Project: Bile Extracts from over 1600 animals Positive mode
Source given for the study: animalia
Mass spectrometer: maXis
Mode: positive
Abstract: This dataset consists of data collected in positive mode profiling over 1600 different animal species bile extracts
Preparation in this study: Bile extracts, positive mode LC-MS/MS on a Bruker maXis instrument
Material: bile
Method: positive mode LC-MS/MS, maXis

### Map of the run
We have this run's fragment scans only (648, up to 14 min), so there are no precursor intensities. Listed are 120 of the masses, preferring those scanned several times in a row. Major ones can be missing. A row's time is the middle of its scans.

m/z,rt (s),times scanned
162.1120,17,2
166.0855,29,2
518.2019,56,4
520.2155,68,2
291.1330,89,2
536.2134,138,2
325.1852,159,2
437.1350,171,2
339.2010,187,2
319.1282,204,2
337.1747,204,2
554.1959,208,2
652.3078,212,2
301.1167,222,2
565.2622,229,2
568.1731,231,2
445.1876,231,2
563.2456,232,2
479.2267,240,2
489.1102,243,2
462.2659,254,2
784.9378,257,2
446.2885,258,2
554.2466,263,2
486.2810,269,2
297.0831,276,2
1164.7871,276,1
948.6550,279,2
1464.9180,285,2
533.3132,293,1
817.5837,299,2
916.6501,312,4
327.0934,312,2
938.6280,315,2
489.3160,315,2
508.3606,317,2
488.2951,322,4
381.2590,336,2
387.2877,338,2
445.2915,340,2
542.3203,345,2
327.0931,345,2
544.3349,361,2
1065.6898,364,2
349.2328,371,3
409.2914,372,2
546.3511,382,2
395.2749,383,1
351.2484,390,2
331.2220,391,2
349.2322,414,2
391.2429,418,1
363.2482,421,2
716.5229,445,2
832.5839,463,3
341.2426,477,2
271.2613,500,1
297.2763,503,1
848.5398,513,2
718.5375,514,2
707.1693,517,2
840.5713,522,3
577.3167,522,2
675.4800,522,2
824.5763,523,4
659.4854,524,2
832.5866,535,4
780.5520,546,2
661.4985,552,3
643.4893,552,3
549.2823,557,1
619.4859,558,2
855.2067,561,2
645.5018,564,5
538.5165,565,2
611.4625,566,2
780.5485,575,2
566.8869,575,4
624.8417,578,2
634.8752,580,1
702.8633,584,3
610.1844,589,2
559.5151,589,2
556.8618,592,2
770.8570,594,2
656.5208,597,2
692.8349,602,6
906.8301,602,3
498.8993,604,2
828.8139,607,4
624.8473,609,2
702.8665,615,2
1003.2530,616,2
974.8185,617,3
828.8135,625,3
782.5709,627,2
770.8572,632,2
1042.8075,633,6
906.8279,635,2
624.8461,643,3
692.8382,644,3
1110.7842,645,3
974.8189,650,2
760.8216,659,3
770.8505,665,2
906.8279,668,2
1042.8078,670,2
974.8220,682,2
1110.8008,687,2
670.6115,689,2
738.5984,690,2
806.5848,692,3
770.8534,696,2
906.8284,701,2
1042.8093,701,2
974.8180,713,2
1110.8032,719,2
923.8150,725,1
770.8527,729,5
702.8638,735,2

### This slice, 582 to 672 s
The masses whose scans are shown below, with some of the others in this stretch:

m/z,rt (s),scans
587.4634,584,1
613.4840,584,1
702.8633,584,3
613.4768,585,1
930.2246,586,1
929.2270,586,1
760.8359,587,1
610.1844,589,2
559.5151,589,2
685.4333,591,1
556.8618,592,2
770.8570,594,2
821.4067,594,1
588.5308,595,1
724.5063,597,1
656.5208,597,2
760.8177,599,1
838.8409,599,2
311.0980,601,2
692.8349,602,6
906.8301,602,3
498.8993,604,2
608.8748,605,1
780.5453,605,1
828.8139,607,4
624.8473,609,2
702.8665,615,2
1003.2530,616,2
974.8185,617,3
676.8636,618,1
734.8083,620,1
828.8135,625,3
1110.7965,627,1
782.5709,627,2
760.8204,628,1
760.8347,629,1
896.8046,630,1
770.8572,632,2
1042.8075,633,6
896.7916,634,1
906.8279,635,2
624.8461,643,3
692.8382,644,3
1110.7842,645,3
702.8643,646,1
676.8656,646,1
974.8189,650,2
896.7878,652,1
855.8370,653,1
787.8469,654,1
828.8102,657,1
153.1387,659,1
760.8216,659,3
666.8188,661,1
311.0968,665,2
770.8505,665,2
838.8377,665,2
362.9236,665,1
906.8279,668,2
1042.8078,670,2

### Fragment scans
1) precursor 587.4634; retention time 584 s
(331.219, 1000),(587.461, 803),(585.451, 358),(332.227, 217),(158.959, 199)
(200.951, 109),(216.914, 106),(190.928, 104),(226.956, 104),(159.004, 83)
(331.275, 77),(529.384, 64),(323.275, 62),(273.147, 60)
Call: Best ion formula, uncertain: C35H64NaO5+. A better scan would help confirm this. Much of the strong signal is not assigned to this ion.

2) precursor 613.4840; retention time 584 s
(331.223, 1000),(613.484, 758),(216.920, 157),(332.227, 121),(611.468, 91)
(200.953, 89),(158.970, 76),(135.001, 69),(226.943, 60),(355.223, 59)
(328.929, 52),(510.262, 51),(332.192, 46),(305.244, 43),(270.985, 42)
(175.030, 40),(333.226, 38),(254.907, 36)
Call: Best ion formula, uncertain: C37H66NaO5+. This ion alone may not settle the call.
Annotated peaks: m/z 355.223 C21H32NaO3+; m/z 613.484 precursor

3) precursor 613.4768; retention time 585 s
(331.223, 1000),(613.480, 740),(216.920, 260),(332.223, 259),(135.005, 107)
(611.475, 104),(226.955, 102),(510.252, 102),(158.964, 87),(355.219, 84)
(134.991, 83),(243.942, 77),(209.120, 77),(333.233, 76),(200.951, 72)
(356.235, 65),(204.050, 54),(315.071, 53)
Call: Best ion formula, uncertain: C37H66NaO5+. This ion alone may not settle the call.
Annotated peaks: m/z 135.005 C5H4NaO3+

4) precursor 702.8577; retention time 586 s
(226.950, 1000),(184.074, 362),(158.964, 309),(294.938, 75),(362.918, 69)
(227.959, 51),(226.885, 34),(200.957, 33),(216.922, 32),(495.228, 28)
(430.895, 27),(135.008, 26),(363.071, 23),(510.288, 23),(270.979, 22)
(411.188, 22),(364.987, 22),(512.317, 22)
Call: Probably not a sample metabolite as such: salt cluster ion, C7H14O21P2Na9+. A better scan would help confirm this.

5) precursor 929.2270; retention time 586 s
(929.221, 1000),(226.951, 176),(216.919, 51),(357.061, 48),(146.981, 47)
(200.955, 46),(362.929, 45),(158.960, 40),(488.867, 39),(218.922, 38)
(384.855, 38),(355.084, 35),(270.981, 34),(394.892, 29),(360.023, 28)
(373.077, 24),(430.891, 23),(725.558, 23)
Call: Reads as siloxane background ion. A better scan would help confirm this.

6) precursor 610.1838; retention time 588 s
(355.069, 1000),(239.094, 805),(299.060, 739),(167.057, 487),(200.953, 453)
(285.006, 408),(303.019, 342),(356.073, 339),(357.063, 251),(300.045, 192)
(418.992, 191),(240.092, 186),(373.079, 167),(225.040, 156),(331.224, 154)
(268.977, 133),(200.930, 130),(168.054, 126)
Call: Reads as siloxane background ion.

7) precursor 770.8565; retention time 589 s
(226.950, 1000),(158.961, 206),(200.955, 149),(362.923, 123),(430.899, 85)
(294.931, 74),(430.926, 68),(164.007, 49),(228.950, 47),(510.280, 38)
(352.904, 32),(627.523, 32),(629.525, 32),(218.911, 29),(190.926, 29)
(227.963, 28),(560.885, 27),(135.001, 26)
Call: Reads as salt cluster ion.

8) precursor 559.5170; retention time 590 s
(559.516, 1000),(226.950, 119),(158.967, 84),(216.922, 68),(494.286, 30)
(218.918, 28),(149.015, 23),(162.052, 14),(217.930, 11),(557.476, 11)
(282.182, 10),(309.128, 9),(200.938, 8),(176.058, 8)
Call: Reads as inorganic or metal-containing ion.

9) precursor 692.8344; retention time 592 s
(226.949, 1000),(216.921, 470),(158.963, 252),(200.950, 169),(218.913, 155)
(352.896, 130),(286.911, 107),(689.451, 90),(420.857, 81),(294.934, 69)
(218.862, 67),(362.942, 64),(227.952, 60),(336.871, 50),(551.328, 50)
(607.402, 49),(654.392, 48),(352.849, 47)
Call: Reads as inorganic or metal-containing ion.

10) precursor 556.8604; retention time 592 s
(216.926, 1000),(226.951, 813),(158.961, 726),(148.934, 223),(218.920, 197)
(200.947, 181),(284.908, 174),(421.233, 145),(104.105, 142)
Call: Reads as inorganic or metal-containing ion.

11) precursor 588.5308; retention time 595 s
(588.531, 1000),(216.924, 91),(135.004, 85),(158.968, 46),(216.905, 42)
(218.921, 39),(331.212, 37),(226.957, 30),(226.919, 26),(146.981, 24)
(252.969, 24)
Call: Best ion formula, uncertain: C38H70NO3+. A better scan would help confirm this.

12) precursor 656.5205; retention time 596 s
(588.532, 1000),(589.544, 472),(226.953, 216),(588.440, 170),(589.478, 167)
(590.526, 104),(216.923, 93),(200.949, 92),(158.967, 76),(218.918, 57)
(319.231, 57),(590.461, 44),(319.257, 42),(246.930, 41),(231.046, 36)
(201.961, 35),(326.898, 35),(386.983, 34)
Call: Reads as inorganic or metal-containing ion.

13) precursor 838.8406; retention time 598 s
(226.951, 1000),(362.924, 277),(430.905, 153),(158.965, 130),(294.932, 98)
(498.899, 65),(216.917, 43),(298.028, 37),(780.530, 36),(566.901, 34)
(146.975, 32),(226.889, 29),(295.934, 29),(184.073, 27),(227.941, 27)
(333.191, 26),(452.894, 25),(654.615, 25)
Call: Reads as salt cluster ion.

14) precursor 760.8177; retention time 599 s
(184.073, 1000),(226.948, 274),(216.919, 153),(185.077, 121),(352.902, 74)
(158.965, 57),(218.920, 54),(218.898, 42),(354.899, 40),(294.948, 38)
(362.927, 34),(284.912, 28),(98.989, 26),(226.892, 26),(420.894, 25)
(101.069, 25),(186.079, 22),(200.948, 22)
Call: Probably not a sample metabolite as such: salt cluster ion, C10H10O20ClNa12+. A better scan would help confirm this.

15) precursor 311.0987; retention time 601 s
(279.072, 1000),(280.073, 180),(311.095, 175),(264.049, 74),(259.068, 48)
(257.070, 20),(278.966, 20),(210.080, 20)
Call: [M+H]+ of C15H13F3N2O2; best candidate, uncertain: COC(=O)c1cccnc1Nc1cccc(C(F)(F)F)c1C.
Chance of each structure for C15H13F3N2O2 [M+H]+: 70% COC(=O)c1cccnc1Nc1cccc(C(F)(F)F)c1C; 30% something else
Annotated peaks: m/z 279.072 C14H10F3N2O+ (CH4O lost)

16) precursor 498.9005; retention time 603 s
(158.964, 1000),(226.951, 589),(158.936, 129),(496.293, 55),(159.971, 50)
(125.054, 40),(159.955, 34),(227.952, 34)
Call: Reads as salt cluster ion.

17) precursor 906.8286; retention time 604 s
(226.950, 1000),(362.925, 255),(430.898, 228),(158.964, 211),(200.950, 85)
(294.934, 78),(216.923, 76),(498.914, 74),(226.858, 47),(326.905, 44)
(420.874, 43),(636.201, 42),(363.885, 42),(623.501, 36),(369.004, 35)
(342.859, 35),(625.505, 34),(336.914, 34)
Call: Reads as salt cluster ion. A better scan would help confirm this.

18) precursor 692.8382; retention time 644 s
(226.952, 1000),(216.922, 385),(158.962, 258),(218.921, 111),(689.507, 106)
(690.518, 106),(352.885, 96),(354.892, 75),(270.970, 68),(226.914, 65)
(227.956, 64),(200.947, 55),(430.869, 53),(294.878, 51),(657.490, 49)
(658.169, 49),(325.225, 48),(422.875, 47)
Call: Reads as inorganic or metal-containing ion.

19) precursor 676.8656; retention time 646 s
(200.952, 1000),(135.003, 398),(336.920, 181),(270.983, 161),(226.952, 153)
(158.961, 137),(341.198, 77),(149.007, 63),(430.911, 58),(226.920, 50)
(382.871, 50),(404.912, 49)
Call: Reads as inorganic or metal-containing ion.

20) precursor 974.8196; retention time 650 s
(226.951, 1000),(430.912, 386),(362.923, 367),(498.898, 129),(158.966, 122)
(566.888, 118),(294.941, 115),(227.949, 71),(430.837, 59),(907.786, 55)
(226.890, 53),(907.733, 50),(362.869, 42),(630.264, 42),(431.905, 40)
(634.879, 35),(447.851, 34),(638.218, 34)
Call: Reads as salt cluster ion.

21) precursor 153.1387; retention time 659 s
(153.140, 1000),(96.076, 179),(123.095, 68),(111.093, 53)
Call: Composition C9H17N2+; not identified further.

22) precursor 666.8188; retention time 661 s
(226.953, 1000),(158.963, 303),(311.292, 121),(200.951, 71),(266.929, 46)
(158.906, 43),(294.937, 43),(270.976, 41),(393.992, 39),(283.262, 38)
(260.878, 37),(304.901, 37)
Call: Reads as inorganic or metal-containing ion.

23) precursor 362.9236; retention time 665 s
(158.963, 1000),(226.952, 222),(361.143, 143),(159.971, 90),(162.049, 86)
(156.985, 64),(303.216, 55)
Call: Reads as salt cluster ion.

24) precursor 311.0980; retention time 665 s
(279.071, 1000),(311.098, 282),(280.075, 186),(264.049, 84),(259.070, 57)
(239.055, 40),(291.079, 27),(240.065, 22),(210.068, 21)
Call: [M+H]+ of C15H13F3N2O2; best candidate, uncertain: COC(=O)c1cccnc1Nc1cccc(C(F)(F)F)c1C.
Chance of each structure for C15H13F3N2O2 [M+H]+: 69% COC(=O)c1cccnc1Nc1cccc(C(F)(F)F)c1C; 31% something else
Annotated peaks: m/z 279.071 C14H10F3N2O+ (CH4O lost); m/z 311.098 precursor

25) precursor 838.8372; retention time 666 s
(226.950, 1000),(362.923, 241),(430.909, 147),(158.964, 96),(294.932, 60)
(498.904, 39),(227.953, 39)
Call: Reads as salt cluster ion.

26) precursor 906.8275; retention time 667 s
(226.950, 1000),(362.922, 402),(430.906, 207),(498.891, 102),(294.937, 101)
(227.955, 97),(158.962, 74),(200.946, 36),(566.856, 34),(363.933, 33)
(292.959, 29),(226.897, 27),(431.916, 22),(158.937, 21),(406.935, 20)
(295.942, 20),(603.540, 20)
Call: Reads as salt cluster ion.

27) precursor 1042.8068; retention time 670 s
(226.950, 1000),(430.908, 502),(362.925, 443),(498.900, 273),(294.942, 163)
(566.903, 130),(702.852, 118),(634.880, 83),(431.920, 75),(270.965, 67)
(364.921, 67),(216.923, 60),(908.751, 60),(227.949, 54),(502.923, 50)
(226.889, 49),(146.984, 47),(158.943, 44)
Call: Reads as salt cluster ion.

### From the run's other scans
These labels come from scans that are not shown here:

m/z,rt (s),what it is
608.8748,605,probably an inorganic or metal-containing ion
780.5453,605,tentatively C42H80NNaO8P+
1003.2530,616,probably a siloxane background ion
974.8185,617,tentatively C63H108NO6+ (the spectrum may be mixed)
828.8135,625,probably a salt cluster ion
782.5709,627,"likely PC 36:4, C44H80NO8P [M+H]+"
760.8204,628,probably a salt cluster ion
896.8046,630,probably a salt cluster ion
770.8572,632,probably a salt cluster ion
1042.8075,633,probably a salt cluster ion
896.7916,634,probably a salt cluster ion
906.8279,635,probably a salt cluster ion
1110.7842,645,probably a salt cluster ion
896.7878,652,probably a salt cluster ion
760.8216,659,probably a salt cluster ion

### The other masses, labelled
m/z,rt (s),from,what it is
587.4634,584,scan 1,tentatively C35H64NaO5+ (the spectrum may be mixed)
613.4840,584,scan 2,tentatively C37H66NaO5+
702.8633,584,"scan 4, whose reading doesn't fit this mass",not assigned
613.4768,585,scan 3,tentatively C37H66NaO5+
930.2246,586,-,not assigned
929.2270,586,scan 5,probably a siloxane background ion
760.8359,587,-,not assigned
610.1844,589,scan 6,probably a siloxane background ion
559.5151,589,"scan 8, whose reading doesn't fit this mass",not assigned
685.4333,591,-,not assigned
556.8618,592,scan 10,probably an inorganic or metal-containing ion
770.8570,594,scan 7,probably a salt cluster ion
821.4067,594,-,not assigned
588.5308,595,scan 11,tentatively C38H70NO3+
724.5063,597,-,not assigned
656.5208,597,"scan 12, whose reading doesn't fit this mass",not assigned
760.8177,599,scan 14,probably a salt cluster ion
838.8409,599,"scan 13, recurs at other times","probably a salt cluster ion (perhaps background, or a peak's tail)"
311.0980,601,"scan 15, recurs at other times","tentatively COC(=O)c1cccnc1Nc1cccc(C(F)(F)F)c1C, C15H13F3N2O2 [M+H]+ (perhaps background, or a peak's tail)"
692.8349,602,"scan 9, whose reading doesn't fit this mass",not assigned
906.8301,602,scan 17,probably a salt cluster ion
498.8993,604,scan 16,probably a salt cluster ion
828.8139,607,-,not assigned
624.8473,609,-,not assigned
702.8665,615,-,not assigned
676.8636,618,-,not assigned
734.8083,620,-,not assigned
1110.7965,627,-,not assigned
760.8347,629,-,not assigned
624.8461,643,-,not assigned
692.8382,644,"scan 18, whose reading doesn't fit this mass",not assigned
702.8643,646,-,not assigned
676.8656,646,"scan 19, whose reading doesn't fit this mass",not assigned
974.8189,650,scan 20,probably a salt cluster ion
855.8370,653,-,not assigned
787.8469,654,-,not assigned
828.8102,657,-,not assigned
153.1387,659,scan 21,probably C9H17N2+
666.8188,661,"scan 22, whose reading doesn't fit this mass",not assigned
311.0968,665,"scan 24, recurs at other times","tentatively COC(=O)c1cccnc1Nc1cccc(C(F)(F)F)c1C, C15H13F3N2O2 [M+H]+ (perhaps background, or a peak's tail)"
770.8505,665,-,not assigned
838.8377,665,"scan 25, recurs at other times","probably a salt cluster ion (perhaps background, or a peak's tail)"
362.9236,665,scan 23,probably a salt cluster ion
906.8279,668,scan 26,probably a salt cluster ion
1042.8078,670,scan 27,probably a salt cluster ion